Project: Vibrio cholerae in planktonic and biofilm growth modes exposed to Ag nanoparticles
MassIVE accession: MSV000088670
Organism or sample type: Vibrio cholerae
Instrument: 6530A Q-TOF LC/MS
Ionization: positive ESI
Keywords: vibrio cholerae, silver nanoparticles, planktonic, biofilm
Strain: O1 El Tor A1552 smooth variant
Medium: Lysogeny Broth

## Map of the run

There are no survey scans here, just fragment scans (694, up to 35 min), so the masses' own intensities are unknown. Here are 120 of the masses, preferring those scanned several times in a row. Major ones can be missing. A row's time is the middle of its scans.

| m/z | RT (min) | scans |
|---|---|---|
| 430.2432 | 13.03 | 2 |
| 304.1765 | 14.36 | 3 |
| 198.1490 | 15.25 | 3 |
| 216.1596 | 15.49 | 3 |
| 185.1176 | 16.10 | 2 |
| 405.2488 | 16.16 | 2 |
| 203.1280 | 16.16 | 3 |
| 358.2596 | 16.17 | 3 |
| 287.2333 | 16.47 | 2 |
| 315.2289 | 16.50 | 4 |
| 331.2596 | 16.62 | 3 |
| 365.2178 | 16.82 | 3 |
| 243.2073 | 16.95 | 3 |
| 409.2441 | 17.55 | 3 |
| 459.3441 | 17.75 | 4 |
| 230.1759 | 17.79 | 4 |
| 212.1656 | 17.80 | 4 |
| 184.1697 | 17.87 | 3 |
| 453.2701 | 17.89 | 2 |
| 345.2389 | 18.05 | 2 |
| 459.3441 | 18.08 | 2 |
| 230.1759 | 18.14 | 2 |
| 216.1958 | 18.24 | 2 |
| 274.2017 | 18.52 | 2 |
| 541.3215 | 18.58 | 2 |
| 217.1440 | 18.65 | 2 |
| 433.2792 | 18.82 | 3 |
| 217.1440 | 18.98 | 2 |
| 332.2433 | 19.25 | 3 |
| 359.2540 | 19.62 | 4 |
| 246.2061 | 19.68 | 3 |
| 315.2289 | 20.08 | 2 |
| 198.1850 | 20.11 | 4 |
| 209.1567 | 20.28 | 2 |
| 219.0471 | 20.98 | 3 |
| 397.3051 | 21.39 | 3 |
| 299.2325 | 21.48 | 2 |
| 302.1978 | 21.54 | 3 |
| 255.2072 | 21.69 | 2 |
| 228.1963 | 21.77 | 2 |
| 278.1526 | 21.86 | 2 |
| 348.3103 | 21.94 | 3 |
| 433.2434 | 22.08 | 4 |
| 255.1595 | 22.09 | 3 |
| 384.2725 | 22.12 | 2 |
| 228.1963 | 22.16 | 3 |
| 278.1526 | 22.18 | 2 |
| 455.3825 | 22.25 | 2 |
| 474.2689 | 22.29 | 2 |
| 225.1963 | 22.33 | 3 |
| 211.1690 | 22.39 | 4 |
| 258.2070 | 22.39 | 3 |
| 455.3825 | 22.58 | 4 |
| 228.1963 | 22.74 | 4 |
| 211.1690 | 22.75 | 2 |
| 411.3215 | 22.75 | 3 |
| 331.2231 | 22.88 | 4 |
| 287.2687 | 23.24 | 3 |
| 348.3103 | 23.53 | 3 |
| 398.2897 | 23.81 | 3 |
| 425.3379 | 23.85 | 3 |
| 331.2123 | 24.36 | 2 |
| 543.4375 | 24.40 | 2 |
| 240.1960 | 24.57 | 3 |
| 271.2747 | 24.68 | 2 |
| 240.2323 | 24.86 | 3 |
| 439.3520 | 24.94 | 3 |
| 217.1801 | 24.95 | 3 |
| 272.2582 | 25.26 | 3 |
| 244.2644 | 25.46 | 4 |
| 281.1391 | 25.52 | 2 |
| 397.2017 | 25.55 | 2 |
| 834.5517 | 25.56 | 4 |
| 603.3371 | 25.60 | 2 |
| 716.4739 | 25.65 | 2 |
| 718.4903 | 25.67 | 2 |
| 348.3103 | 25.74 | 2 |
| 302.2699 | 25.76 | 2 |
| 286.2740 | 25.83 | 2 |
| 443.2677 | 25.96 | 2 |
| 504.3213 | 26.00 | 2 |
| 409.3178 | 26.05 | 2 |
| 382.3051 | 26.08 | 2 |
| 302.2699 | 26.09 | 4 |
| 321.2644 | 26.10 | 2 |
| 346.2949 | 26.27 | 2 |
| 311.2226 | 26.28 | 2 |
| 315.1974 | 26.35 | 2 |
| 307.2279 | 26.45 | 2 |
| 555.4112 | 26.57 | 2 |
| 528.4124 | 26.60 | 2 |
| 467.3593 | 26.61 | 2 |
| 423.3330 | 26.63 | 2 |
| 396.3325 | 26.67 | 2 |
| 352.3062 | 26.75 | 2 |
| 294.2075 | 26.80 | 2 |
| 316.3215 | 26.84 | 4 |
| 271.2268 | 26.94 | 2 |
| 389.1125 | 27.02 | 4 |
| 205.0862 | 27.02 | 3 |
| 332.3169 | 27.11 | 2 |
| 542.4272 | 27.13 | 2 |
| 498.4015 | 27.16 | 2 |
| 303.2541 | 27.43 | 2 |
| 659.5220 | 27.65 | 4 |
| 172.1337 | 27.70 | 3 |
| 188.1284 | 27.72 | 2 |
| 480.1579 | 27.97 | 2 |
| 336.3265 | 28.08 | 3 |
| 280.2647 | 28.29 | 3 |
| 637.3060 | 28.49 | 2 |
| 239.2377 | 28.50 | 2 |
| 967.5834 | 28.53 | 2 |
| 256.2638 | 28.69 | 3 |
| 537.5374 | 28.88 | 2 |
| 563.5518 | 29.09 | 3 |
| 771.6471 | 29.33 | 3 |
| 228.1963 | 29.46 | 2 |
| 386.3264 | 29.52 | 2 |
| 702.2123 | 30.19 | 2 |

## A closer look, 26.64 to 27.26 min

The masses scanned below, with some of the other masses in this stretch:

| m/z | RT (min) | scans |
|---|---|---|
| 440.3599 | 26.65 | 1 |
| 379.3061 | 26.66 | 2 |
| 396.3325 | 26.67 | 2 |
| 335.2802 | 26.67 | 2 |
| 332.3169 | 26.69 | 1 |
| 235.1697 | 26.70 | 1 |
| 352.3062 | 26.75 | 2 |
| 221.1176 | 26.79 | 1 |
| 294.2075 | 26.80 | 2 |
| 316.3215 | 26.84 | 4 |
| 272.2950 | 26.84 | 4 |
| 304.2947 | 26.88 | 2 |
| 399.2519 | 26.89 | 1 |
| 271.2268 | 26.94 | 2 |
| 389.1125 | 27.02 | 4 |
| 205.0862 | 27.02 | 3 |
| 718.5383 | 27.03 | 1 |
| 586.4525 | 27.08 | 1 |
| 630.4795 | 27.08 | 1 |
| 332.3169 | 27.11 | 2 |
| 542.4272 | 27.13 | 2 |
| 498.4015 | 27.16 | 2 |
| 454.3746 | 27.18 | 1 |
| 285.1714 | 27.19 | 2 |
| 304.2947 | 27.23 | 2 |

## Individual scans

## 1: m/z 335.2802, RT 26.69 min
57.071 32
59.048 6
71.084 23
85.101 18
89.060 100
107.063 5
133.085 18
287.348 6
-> Tentatively 2-[2-[2-(2-decoxyethoxy)ethoxy]ethoxy]ethanol, CCCCCCCCCCOCCOCCOCCOCCO or a related isomer (C18H38O5, [M+H]+). (p = 0.68). Class: Organooxygen compounds.
Assigned peaks:
- 59.048 C3H7O+
- 71.084 C5H11+
- 85.101 C6H13+

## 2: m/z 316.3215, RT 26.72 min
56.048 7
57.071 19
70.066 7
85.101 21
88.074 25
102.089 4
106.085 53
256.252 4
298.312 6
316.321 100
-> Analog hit: 2,2'-(Tetradecylimino)diethanol | CCCCCCCCCCCCCCN(CCO)CCO | [M+H]+ | delta +14.0157 | +CH2. Likely C19H41NO2, observed as [M+H]+. Treat the relationship as a lead only.
Assigned peaks:
- 56.048 C3H6N+
- 57.071 C4H9+
- 70.066 C4H8N+
- 85.101 C6H13+
- 88.074 C4H10NO+
- 106.085 C4H12NO2+
- 298.312 C19H40NO+ loss of H2O
- 316.321 C19H42NO2+ (precursor)

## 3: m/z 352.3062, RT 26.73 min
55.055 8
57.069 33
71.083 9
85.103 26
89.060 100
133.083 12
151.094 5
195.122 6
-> Elutes with scan 1, and together they fit one molecule, C18H38O5, as [M+H]+ there and [M+NH4]+ here. Tentatively 2-[2-[2-(2-decoxyethoxy)ethoxy]ethoxy]ethanol, CCCCCCCCCCOCCOCCOCCOCCO or a related isomer (C18H38O5, [M+NH4]+). (p = 0.58). Class: Organooxygen compounds.
Assigned peaks:
- 55.055 C4H7+
- 57.069 C4H9+
- 151.094 C6H15O4+
- 195.122 C8H19O5+

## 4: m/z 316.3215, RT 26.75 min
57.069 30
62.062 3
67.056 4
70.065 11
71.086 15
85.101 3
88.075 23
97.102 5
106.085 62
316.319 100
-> Composition C19H42NO2+; not identified further. (p = 1.00).
Assigned peaks:
- 57.069 C4H9+
- 67.056 C5H7+
- 71.086 C5H11+
- 85.101 C6H13+
- 97.102 C7H13+
- 316.319 C19H42NO2+ (precursor)

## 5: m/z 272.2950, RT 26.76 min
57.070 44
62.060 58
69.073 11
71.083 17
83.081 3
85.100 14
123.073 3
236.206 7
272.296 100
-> Likely formula C17H37NO ([M+H]+, ion C17H38NO+). (p = 0.98).
Assigned peaks:
- 57.070 C4H9+
- 62.060 C2H8NO+
- 85.100 C6H13+
- 272.296 C17H38NO+ (precursor)
Ranked candidates for C17H37NO [M+H]+:
- CCCCCCCCCCCCCC(C)NCCO (in silico) 12%
- 2-pentadecoxyethanamine, CCCCCCCCCCCCCCCOCCN 10%
- something else 78%

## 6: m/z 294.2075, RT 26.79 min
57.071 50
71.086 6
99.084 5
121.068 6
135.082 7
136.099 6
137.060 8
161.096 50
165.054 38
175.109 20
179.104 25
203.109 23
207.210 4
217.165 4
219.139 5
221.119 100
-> Composition C17H28NO3+; not identified further. (p = 1.00).
Assigned peaks:
- 71.086 C5H11+
- 137.060 C8H9O2+
- 161.096 C11H13O+
- 165.054 C9H9O3+
- 179.104 C11H15O2+
- 207.210 C15H27+ loss of C2HNO3
- 219.139 C14H19O2+ loss of C3H9NO
- 221.119 C13H17O3+ loss of C4H11N

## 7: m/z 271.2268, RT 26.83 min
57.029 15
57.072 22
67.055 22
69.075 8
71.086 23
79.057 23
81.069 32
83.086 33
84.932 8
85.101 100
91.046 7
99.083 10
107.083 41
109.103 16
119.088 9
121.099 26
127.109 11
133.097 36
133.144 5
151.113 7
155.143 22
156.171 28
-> Best ion formula, uncertain: C16H31O3+. A better scan would help confirm this. (p = 0.75).
Assigned peaks:
- 67.055 C5H7+
- 71.086 C5H11+
- 81.069 C6H9+
- 83.086 C6H11+
- 85.101 C6H13+
- 155.143 C10H19O+

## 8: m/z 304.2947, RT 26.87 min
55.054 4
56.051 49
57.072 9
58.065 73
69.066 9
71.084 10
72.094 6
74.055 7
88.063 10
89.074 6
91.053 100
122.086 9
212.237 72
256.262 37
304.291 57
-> Small ions: 71.084 C5H11+, 58.065 C3H8N+, 56.051 C3H6N+. Tentative formulas, best first: C16H38N3O2+ 0.08.

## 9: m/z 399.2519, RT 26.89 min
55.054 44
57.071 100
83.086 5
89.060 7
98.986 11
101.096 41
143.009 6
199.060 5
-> [M+H]+ of Tri(butoxyethyl)phosphate (C18H39O7P); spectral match. CCCCOCCOP(=O)(OCCOCCCC)OCCOCCCC. Class: Organic acids and derivatives > Organic phosphoric acids and derivatives.
Assigned peaks:
- 55.054 C4H7+
- 57.071 C4H9+ from *CCCC
- 83.086 C6H11+
- 89.060 C4H9O2+
- 101.096 C6H13O+ from *CCOCCCC
- 143.009 C2H8O5P+

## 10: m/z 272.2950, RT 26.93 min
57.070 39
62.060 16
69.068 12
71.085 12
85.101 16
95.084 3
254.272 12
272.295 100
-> Likely formula C17H37NO ([M+H]+, ion C17H38NO+). (p = 0.96).
Assigned peaks:
- 57.070 C4H9+
- 62.060 C2H8NO+
- 69.068 C5H9+
- 71.085 C5H11+
- 85.101 C6H13+
- 95.084 C7H11+
- 272.295 C17H38NO+ (precursor)
Ranked candidates for C17H37NO [M+H]+:
- CCCCCCCCCCCCCC(C)NCCO (in silico) 12%
- 2-pentadecoxyethanamine, CCCCCCCCCCCCCCCOCCN 10%
- something else 78%

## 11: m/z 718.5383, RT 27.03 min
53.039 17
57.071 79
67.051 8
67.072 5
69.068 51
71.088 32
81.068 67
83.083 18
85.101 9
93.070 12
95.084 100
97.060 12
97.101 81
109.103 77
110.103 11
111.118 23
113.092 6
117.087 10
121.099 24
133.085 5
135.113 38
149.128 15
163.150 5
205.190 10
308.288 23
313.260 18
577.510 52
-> PE 34:1, C39H76NO8P, [M+H]+; phosphatidylethanolamine by its class-specific fragments. Sum composition; the individual chains are not resolved.
Assigned peaks:
- 53.039 C4H5+
- 57.071 C4H9+
- 69.068 C5H9+
- 81.068 C6H9+
- 85.101 C6H13+
- 93.070 C7H9+
- 95.084 C7H11+
- 97.101 C7H13+
- 111.118 C8H15+
- 121.099 C9H13+

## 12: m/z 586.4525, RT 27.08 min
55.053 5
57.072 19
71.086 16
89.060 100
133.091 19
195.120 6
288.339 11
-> Small ions: 89.060 C4H9O2+, 71.086 C5H11+, 55.053 C4H7+. Possible markers: 89.060 (polyethylene glycol unit).

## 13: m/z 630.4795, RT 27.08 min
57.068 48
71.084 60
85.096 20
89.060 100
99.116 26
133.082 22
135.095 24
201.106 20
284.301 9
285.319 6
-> Small ions: 99.116 C7H15+, 89.060 C4H9O2+, 71.084 C5H11+. Possible markers: 89.060 (polyethylene glycol unit).

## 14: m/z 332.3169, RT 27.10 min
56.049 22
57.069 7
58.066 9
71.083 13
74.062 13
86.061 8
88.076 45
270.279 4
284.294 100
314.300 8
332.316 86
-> Composition C19H42NO3+; not identified further. (p = 0.97). Class: Organonitrogen compounds.
Assigned peaks:
- 56.049 C3H6N+
- 57.069 C4H9+
- 58.066 C3H8N+
- 88.076 C4H10NO+
- 270.279 C17H36NO+ loss of C2H6O2
- 284.294 C18H38NO+ loss of CH4O2
- 332.316 C19H42NO3+ (precursor)
Ranked candidates for C19H42NO3 [M]+:
- CCCCCCCCCCCCCCC[N+](O)(CCO)CCO (in silico) 14%
- something else 86%

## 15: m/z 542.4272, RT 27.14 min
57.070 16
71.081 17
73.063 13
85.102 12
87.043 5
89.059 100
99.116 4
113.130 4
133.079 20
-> Likely formula C27H56O9 ([M+NH4]+, ion C27H60NO9+). (p = 0.93). Class: Organooxygen compounds.
Assigned peaks:
- 57.070 C4H9+
- 73.063 C4H9O+
- 85.102 C6H13+
- 87.043 C4H7O2+
- 89.059 C4H9O2+
- 99.116 C7H15+
Ranked candidates for C27H56O9 [M+NH4]+:
- CCCCCCCCCCCOCCOCCOCCOCCOCCOCCOCCOCCO 50%
- something else 50%

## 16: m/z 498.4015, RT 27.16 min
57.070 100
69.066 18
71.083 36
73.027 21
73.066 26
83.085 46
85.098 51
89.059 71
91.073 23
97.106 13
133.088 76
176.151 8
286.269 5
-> Composition C25H56NO8+; not identified further. (p = 0.96). Class: Organooxygen compounds.
Assigned peaks:
- 57.070 C4H9+
- 73.027 C3H5O2+
- 73.066 C4H9O+
- 83.085 C6H11+
- 89.059 C4H9O2+

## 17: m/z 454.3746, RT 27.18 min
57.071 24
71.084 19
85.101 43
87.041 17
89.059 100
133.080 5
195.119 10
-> Tentatively CCCCCCCCCCCOCCOCCOCCOCCOCCOCCO or a related isomer (C23H48O7, [M+NH4]+). (p = 0.60). Class: Organooxygen compounds.
Assigned peaks:
- 71.084 C5H11+
- 85.101 C6H13+
- 89.059 C4H9O2+

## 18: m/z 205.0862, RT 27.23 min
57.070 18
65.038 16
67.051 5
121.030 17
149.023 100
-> Composition C12H13O3+; not identified further. (p = 1.00). Class: Benzene and substituted derivatives.
Assigned peaks:
- 57.070 C4H9+
- 65.038 C5H5+
- 149.023 C8H5O3+ loss of C4H8

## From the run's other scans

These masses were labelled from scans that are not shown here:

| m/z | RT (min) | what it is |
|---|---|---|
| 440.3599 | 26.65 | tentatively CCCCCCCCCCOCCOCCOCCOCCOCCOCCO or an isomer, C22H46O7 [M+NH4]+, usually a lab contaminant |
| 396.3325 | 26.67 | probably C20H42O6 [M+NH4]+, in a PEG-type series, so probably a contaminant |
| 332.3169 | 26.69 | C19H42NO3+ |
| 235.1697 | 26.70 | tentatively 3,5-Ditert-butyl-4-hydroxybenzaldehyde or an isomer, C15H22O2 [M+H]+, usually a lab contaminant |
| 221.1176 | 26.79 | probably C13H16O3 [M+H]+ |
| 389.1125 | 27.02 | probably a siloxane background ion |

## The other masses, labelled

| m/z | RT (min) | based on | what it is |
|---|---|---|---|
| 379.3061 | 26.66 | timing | probably [M+H]+ of the molecule that gives 396.3325 (C20H42O6), in a PEG-type series, so probably a contaminant |
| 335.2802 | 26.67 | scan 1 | tentatively 2-[2-[2-(2-decoxyethoxy)ethoxy]ethoxy]ethanol or an isomer, C18H38O5 [M+H]+, usually a lab contaminant |
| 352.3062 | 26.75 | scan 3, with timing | probably [M+NH4]+ of the molecule that gives 335.2802 (C18H38O5), usually a lab contaminant |
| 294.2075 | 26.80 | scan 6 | C17H28NO3+ |
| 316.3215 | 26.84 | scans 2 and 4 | probably C19H41NO2 [M+H]+ |
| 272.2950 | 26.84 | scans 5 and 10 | probably C17H37NO [M+H]+ |
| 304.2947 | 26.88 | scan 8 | not assigned |
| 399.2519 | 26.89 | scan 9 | putatively Tri(butoxyethyl)phosphate, C18H39O7P [M+H]+, usually a lab contaminant |
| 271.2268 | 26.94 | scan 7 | tentatively C16H31O3+ |
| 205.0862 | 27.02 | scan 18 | C12H13O3+ |
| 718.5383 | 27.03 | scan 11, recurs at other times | PE 34:1, C39H76NO8P [M+H]+ (perhaps background, or a peak's tail) |
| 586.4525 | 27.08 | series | probably a PEG-type polymer or detergent, in a series with steps of C2H4O |
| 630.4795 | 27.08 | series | probably a PEG-type polymer or detergent, in a series with steps of C2H4O |
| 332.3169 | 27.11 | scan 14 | C19H42NO3+ |
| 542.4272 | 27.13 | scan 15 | probably C27H56O9 [M+NH4]+, in a PEG-type series, so probably a contaminant |
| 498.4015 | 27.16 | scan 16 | C25H56NO8+, in a PEG-type series, so probably a contaminant |
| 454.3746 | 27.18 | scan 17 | tentatively CCCCCCCCCCCOCCOCCOCCOCCOCCOCCO or an isomer, C23H48O7 [M+NH4]+, usually a lab contaminant |
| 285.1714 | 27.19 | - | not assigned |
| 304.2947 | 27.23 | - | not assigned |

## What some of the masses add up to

- At 26.67 min, 2 masses probably come from one molecule, C20H42O6, in a PEG-type series, so probably a contaminant: 396.3325 [M+NH4]+ and 379.3061 [M+H]+.
- At 26.67 min, 2 masses probably come from one molecule, tentatively 2-[2-[2-(2-decoxyethoxy)ethoxy]ethoxy]ethanol or an isomer (C18H38O5), usually a lab contaminant: 335.2802 [M+H]+ and 352.3062 [M+NH4]+.